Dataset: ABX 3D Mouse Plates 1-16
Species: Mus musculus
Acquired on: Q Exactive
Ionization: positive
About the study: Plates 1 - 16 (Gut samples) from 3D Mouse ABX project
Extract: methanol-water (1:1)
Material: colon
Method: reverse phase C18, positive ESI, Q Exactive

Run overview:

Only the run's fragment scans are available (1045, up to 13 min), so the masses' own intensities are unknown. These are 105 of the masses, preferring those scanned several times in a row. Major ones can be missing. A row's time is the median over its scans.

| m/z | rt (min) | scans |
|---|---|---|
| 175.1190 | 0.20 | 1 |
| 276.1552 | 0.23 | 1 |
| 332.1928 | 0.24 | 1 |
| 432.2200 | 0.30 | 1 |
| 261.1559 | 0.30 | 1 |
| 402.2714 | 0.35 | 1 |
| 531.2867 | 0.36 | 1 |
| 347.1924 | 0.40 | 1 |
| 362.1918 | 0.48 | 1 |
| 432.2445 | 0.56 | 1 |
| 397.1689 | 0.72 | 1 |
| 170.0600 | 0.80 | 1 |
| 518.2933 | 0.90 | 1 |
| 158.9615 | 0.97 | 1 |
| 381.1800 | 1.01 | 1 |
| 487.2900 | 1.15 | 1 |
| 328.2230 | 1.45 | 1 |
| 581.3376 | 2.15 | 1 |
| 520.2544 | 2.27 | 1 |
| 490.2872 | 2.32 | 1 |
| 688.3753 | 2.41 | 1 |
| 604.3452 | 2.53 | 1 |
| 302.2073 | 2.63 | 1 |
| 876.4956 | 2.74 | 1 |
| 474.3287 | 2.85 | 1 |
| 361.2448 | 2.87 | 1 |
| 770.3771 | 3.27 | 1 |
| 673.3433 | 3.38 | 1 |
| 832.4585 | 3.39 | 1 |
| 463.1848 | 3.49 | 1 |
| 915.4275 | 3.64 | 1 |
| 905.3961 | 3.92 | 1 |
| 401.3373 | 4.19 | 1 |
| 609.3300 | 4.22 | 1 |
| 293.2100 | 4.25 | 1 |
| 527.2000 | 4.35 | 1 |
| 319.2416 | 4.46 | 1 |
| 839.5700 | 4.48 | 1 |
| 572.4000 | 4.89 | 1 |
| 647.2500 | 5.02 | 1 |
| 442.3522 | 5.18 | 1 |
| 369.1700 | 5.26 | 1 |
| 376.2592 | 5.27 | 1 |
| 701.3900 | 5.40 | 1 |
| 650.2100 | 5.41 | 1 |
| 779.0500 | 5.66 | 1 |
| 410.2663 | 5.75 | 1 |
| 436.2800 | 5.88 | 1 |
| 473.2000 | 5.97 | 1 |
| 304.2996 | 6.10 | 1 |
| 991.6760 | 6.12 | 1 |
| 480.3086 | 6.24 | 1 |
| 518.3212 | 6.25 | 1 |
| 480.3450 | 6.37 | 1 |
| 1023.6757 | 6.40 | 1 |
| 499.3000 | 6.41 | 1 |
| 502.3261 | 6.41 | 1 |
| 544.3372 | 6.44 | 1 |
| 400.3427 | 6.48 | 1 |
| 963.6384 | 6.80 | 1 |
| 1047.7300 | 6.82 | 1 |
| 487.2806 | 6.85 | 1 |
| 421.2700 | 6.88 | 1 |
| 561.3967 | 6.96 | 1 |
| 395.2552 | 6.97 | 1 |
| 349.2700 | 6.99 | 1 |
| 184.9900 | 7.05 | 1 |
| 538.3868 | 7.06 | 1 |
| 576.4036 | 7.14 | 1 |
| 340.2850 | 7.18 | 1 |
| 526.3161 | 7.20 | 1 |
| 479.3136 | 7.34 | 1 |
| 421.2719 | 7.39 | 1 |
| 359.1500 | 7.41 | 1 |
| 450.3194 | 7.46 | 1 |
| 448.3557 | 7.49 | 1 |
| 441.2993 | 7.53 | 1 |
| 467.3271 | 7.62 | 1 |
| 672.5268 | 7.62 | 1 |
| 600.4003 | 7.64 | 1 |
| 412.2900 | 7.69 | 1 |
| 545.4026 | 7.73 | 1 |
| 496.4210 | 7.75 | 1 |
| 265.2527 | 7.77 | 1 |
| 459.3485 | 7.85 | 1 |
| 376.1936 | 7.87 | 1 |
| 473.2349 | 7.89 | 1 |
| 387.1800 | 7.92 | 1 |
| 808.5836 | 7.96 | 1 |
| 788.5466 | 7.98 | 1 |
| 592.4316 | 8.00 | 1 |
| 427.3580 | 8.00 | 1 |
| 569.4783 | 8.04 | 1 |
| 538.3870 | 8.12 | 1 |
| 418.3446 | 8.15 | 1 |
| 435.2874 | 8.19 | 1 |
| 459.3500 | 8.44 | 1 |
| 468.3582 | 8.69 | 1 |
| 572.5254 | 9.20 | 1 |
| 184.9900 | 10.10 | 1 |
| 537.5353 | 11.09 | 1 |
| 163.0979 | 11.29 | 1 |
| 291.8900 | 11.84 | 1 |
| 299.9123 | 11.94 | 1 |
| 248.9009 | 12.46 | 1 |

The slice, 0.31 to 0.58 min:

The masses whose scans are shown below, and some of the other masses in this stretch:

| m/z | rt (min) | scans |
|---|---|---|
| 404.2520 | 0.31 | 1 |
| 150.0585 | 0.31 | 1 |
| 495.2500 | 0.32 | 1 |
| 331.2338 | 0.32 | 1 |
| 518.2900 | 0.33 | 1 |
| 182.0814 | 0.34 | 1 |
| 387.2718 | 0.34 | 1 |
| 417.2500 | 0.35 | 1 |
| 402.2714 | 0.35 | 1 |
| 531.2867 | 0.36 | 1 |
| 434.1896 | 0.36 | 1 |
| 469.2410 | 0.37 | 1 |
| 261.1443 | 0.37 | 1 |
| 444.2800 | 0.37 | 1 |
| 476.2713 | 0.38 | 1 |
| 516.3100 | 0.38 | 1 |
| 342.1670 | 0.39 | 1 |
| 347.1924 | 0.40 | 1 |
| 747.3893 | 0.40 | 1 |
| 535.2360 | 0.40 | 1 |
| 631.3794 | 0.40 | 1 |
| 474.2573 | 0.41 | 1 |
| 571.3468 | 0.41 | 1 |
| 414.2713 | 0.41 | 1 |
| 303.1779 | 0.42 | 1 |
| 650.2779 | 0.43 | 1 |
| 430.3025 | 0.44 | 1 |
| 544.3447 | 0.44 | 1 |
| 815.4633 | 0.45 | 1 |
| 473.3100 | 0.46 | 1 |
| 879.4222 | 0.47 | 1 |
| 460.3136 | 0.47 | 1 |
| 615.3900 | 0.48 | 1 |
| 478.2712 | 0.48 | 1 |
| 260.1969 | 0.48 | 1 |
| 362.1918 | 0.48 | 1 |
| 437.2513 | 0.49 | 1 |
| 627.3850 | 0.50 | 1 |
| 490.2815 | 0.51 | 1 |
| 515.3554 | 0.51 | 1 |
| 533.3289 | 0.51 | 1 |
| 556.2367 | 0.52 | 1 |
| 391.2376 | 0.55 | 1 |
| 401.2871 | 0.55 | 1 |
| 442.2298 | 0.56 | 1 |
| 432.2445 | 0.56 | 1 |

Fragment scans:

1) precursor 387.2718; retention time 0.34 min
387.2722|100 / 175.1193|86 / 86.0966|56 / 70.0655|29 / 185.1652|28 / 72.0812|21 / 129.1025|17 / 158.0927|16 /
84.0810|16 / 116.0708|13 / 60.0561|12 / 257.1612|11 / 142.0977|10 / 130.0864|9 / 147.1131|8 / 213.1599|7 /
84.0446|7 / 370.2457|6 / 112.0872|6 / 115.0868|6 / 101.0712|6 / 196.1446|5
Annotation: [M+H]+ of C17H34N6O4; a weak lead is isoleucylvalylarginine, CCC(C)C(N)C(=O)NC(C(=O)NC(CCCN=C(N)N)C(=O)O)C(C)C or something close to it. (p = 0.52).
Chance of each structure for C17H34N6O4 [M+H]+: isoleucylvalylarginine, CCC(C)C(N)C(=O)NC(C(=O)NC(CCCN=C(N)N)C(=O)O)C(C)C: 19%; leucylvalylarginine, CC(C)CC(N)C(=O)NC(C(=O)NC(CCCNC(=N)N)C(=O)O)C(C)C: 8%; valylleucylarginine, CC(C)CC(NC(=O)C(N)C(C)C)C(=O)NC(CCCN=C(N)N)C(=O)O: 5%; VIR, CCC(C)C(NC(=O)C(N)C(C)C)C(=O)NC(CCCN=C(N)N)C(=O)O: 5%; other: 63%

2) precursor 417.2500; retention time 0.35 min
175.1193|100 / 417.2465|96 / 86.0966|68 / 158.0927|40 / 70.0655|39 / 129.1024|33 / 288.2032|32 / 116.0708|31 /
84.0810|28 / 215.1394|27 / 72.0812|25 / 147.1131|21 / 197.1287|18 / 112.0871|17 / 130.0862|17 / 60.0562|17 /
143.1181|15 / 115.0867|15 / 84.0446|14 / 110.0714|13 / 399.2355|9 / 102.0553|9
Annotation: Small ions: 158.0927 C6H12N3O2+, 129.1024 C6H13N2O+, 116.0708 C5H10NO2+, 86.0966 C5H12N+, 70.0655 C4H8N+. Possible markers: 86.0966 (leucine or isoleucine immonium), 70.0655 (proline immonium). Candidate ion formulas, none certain: C22H33N4O4+ 0.72. The first would be C22H32N4O4 as [M+H]+.

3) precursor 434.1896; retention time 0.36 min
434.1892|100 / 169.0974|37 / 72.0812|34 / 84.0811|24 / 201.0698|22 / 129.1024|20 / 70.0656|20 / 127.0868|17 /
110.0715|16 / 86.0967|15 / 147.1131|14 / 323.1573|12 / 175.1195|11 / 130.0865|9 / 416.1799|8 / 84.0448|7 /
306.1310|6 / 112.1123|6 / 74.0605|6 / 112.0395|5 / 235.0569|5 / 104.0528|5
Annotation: Losses from the precursor: H2O to 416.1799. Small ions: 169.0974 C8H13N2O2+, 129.1024 C6H13N2O+, 84.0811 C5H10N+, 72.0812 C4H10N+, 70.0656 C4H8N+. Possible markers: 84.0811 (lysine or pipecolate immonium), 70.0656 (proline immonium). Candidate ion formulas, none certain: C25H28N3O2S+ 0.49; C16H28N5O9+ 0.13.

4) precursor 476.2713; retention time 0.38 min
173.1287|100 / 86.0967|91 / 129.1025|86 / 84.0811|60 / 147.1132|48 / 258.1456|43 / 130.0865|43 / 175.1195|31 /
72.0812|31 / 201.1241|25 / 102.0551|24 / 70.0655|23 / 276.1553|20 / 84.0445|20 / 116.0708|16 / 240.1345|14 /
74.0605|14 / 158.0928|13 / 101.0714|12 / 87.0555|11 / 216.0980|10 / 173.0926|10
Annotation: Small ions: 173.1287 C8H17N2O2+, 147.1132 C6H15N2O2+, 129.1025 C6H13N2O+, 86.0967 C5H12N+, 84.0811 C5H10N+. Possible markers: 86.0967 (leucine or isoleucine immonium), 84.0811 (lysine or pipecolate immonium). Candidate ion formulas, none certain: C20H38N5O8+ 0.21.

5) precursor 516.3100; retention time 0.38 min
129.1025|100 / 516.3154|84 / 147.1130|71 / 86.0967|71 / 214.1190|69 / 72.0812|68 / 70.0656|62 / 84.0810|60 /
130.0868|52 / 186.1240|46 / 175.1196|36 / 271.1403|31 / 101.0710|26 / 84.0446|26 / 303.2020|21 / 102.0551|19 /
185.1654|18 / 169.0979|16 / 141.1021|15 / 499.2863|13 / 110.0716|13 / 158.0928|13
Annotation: Small ions: 147.1130 C6H15N2O2+, 129.1025 C6H13N2O+, 86.0967 C5H12N+, 72.0812 C4H10N+, 70.0656 C4H8N+. Possible markers: 86.0967 (leucine or isoleucine immonium), 70.0656 (proline immonium). Candidate ion formulas, none certain: C25H46N3O6S+ 0.78.

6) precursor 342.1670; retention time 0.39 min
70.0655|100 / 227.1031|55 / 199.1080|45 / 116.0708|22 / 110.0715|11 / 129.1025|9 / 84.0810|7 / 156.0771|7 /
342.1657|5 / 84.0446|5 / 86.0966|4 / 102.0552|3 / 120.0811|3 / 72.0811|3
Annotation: [M+H]+ of C15H23N3O6; probably Pro-Glu-Pro, O=C(O)CCC(NC(=O)C1CCCN1)C(=O)N1CCCC1C(=O)O or a near isomer. (p = 0.73) Class: Polypeptides.

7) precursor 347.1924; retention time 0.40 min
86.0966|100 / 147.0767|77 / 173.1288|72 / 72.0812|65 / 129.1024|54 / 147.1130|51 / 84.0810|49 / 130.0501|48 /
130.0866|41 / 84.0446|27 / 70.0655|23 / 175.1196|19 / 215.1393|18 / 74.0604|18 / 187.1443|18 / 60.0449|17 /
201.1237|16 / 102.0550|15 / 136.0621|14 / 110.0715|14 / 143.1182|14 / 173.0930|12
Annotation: C14H27N4O6+; most likely C14H26N4O6 as [M+H]+. No structure assigned. (p = 0.96). Class: Polypeptides.
Chance of each structure for C14H26N4O6 [M+H]+: Leu-Ser-Gln, CC(C)CC(N)C(=O)NC(CO)C(=O)NC(CCC(N)=O)C(=O)O: 8%; Ser-Leu-Gln, CC(C)CC(NC(=O)C(N)CO)C(=O)NC(CCC(N)=O)C(=O)O: 6%; other: 86%

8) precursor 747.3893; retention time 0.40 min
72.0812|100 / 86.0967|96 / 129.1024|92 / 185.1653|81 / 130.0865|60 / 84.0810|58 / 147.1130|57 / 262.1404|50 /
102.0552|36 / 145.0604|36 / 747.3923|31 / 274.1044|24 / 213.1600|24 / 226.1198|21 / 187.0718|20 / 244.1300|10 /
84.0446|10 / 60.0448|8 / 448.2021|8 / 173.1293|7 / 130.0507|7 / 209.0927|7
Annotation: [M+H]+ of C31H54N8O13; a weak lead is CC(C)CC(NC(=O)C(N)C(C)C)C(=O)NC(CO)C(=O)NCC(=O)NC(CCC(=O)O)C(=O)NC(CC(=O)O)C(=O)NC(CCCCN)C(=O)O or something close to it. (p = 0.52).
Chance of each structure for C31H54N8O13 [M+H]+: CC(C)CC(NC(=O)C(N)C(C)C)C(=O)NC(CO)C(=O)NCC(=O)NC(CCC(=O)O)C(=O)NC(CC(=O)O)C(=O)NC(CCCCN)C(=O)O: 33%; other: 67%

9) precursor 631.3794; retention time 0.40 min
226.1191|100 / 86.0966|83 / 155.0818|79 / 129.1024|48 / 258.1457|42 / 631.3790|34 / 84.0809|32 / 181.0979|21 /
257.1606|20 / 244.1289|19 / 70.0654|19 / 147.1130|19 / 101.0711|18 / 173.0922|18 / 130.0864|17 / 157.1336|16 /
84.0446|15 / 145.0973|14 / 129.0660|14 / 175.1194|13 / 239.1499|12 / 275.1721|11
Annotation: C27H51N8O9+; most likely C27H50N8O9 as [M+H]+. No structure assigned. A better scan would help confirm this. (p = 0.73)

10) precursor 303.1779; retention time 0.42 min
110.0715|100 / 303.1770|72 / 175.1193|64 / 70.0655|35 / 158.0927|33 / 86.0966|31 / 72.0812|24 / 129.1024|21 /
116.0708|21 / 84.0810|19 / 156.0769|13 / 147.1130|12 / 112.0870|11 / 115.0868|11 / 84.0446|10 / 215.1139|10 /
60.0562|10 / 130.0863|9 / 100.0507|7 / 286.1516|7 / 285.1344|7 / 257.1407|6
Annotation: Ion formula probably C11H23N6O4+. (p = 0.65)

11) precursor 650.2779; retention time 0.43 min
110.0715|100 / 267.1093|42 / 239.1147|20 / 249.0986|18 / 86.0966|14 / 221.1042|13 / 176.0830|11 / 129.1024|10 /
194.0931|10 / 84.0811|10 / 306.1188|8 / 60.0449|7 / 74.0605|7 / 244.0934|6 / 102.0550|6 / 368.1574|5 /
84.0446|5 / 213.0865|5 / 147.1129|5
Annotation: Ion formula probably C28H40N7O11+. (p = 0.69).
Chance of each structure for C28H39N7O11 [M+H]+: CC(O)C(NC(=O)C(CCC(=O)O)NC(=O)C(N)Cc1cnc[nH]1)C(=O)NC(C(=O)NC(Cc1ccc(O)cc1)C(=O)O)C(C)O (in silico): 10%; CC(O)C(NC(=O)C(Cc1cnc[nH]1)NC(=O)C(N)CCC(=O)O)C(=O)NC(C(=O)NC(Cc1ccc(O)cc1)C(=O)O)C(C)O (in silico): 3%; other: 87%

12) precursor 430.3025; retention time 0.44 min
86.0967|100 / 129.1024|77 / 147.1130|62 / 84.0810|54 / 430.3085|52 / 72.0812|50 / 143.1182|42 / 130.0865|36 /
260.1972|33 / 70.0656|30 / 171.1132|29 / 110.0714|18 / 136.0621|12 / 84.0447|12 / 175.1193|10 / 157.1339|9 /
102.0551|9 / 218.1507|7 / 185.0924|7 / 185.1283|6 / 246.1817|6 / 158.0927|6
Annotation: Small ions: 147.1130 C6H15N2O2+, 129.1024 C6H13N2O+, 86.0967 C5H12N+, 84.0810 C5H10N+, 72.0812 C4H10N+. Possible markers: 86.0967 (leucine or isoleucine immonium), 84.0810 (lysine or pipecolate immonium). Candidate ion formulas, none certain: C20H40N5O5+ 0.42.

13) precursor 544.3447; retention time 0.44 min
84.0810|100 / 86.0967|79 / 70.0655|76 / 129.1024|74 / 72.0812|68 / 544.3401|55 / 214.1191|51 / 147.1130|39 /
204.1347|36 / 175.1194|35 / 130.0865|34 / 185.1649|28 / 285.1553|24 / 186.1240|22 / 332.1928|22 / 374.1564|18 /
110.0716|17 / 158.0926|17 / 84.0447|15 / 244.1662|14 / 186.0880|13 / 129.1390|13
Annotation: Small ions: 129.1024 C6H13N2O+, 86.0967 C5H12N+, 84.0810 C5H10N+, 72.0812 C4H10N+, 70.0655 C4H8N+. Possible markers: 86.0967 (leucine or isoleucine immonium), 84.0810 (lysine or pipecolate immonium), 70.0655 (proline immonium).

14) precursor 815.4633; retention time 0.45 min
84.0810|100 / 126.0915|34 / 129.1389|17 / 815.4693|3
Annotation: Small ions: 129.1389 C7H17N2+, 126.0915 C7H12NO+, 84.0810 C5H10N+. Possible markers: 84.0810 (lysine or pipecolate immonium).

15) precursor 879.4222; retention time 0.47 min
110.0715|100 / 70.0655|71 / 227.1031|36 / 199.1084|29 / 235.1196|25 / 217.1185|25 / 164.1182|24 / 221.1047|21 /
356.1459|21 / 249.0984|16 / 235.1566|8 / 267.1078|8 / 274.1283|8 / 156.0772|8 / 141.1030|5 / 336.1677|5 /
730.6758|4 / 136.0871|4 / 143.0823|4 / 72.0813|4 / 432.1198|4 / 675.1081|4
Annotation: C38H59N10O14+; most likely C38H58N10O14 as [M+H]+. No structure assigned. (p = 0.84). Class: Polypeptides.
Chance of each structure for C38H58N10O14 [M+H]+: CC(NC(=O)C(N)C(C)C)C(=O)N1CCCC1C(=O)NC(CCC(=O)O)C(=O)NC(CCC(=O)O)C(=O)NC(Cc1cnc[nH]1)C(=O)N1CCCC1C(=O)NC(C(=O)O)C(C)O: 22%; other: 78%

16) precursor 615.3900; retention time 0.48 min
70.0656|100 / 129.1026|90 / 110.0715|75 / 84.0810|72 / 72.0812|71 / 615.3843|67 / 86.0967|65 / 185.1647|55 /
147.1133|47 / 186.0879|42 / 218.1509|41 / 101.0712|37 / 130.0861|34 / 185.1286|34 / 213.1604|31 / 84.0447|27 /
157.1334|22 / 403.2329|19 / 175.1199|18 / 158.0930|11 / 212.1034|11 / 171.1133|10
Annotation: Small ions: 129.1026 C6H13N2O+, 110.0715 C5H8N3+, 84.0810 C5H10N+, 72.0812 C4H10N+, 70.0656 C4H8N+. Possible markers: 110.0715 (histidine immonium), 84.0810 (lysine or pipecolate immonium), 70.0656 (proline immonium).

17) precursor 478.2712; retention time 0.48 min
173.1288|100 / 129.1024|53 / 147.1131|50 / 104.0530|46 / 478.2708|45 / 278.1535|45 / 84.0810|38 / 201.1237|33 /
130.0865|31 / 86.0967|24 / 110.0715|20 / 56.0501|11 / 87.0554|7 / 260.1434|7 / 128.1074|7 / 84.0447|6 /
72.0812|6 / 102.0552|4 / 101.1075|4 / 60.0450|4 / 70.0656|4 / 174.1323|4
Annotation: C20H40N5O6S+; most likely C20H39N5O6S as [M+H]+. No structure assigned. (p = 0.85). Class: Polypeptides.
Chance of each structure for C20H39N5O6S [M+H]+: CCC(C)C(NC(=O)C(N)CO)C(=O)NC(CCSC)C(=O)NC(CCCCN)C(=O)O (in silico): 6%; CSCCC(NC(=O)C(CC(C)C)NC(=O)C(N)CO)C(=O)NC(CCCCN)C(=O)O (in silico): 4%; other: 90%

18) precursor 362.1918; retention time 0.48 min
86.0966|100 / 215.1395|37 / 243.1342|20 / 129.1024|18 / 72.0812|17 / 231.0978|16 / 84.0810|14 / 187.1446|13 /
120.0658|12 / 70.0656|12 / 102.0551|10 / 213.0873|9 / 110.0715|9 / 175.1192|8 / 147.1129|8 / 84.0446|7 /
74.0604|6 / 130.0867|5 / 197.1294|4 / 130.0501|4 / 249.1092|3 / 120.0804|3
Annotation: C15H28N3O7+; most likely C15H27N3O7 as [M+H]+. No structure assigned. (p = 0.98). Class: Polypeptides.
Chance of each structure for C15H27N3O7 [M+H]+: Leu-Glu-Thr, CC(C)CC(N)C(=O)NC(CCC(=O)O)C(=O)NC(C(=O)O)C(C)O: 9%; Ile-Glu-Thr, CCC(C)C(N)C(=O)NC(CCC(=O)O)C(=O)NC(C(=O)O)C(C)O: 5%; Leu-Thr-Glu, CC(C)CC(N)C(=O)NC(C(=O)NC(CCC(=O)O)C(=O)O)C(C)O: 4%; other: 82%

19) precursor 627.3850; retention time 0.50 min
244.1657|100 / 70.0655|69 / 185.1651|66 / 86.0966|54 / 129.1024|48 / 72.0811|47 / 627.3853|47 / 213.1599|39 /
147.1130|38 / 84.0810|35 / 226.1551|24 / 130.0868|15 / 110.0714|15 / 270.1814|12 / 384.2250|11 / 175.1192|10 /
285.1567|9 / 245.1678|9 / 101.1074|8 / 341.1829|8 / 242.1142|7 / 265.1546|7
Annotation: C28H51N8O8+; most likely C28H50N8O8 as [M+H]+. No structure assigned. (p = 0.80)

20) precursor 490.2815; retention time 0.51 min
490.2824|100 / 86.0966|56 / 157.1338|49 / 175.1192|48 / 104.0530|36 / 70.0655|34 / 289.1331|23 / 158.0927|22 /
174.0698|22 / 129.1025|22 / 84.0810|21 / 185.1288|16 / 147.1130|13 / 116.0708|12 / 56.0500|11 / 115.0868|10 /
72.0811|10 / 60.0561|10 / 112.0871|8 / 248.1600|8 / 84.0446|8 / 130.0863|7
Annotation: Ion formula probably C20H40N7O5S+. (p = 0.53)

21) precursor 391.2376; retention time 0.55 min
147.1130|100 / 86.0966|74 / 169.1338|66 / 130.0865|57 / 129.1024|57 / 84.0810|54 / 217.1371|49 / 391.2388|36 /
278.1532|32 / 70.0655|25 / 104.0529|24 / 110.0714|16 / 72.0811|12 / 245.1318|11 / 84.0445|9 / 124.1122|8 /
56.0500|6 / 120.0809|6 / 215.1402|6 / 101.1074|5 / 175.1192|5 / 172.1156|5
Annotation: C17H35N4O4S+; most likely C17H34N4O4S as [M+H]+. No structure assigned. (p = 0.99).
Chance of each structure for C17H34N4O4S [M+H]+: Leu-Met-Lys, CSCCC(NC(=O)C(N)CC(C)C)C(=O)NC(CCCCN)C(=O)O: 15%; isoleucylmethionyllysine, CCC(C)C(N)C(=O)NC(CCSC)C(=O)NC(CCCCN)C(=O)O: 6%; other: 79%

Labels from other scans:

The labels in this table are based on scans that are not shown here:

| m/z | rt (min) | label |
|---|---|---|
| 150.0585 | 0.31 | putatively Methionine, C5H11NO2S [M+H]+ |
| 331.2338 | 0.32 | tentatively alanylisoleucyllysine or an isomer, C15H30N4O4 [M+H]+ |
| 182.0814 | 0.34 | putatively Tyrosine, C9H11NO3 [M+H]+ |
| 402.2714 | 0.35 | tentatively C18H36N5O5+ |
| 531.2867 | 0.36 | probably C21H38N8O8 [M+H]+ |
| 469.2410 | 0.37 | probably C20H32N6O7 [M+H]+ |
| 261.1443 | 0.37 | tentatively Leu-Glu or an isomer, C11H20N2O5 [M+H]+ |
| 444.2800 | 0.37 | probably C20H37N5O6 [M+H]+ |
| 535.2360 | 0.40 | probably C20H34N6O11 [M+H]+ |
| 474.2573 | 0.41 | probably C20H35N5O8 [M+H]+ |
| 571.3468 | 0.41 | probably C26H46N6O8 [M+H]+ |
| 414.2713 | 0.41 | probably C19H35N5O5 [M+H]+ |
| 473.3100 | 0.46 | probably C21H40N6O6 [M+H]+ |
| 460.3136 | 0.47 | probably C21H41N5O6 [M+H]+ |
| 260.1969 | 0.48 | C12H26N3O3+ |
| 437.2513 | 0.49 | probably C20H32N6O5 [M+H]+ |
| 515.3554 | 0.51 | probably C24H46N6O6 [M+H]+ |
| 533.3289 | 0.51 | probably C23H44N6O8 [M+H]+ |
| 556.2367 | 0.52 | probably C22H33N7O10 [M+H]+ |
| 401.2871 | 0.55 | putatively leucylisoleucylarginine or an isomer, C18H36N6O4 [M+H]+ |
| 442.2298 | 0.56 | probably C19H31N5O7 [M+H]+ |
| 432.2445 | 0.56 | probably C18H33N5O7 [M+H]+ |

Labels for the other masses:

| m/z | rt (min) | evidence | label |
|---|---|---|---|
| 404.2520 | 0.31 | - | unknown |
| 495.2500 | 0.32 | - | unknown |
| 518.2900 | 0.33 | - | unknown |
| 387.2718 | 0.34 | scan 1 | tentatively isoleucylvalylarginine or an isomer, C17H34N6O4 [M+H]+ |
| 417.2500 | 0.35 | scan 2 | unknown |
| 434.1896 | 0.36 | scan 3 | unknown |
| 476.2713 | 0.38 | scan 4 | unknown |
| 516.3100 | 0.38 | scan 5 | unknown |
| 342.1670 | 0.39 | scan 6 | likely Pro-Glu-Pro or an isomer, C15H23N3O6 [M+H]+ |
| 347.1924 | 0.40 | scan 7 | probably C14H26N4O6 [M+H]+ |
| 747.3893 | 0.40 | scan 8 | tentatively CC(C)CC(NC(=O)C(N)C(C)C)C(=O)NC(CO)C(=O)NCC(=O)NC(CCC(=O)O)C(=O)NC(CC(=O)O)C(=O)NC(CCCCN)C(=O)O or an isomer, C31H54N8O13 [M+H]+ |
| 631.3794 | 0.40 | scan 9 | probably C27H50N8O9 [M+H]+ |
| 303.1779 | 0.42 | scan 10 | tentatively C11H23N6O4+ |
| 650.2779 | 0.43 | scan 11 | tentatively C28H40N7O11+ |
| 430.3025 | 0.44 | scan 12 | unknown |
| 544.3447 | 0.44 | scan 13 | unknown |
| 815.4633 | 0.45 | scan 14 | unknown |
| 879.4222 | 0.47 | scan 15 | probably C38H58N10O14 [M+H]+ |
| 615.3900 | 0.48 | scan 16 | unknown |
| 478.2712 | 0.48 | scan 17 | probably C20H39N5O6S [M+H]+ |
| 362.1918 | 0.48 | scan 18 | probably C15H27N3O7 [M+H]+ |
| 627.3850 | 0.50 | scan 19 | probably C28H50N8O8 [M+H]+ |
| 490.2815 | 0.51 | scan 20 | tentatively C20H40N7O5S+ |
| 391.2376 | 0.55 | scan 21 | probably C17H34N4O4S [M+H]+ |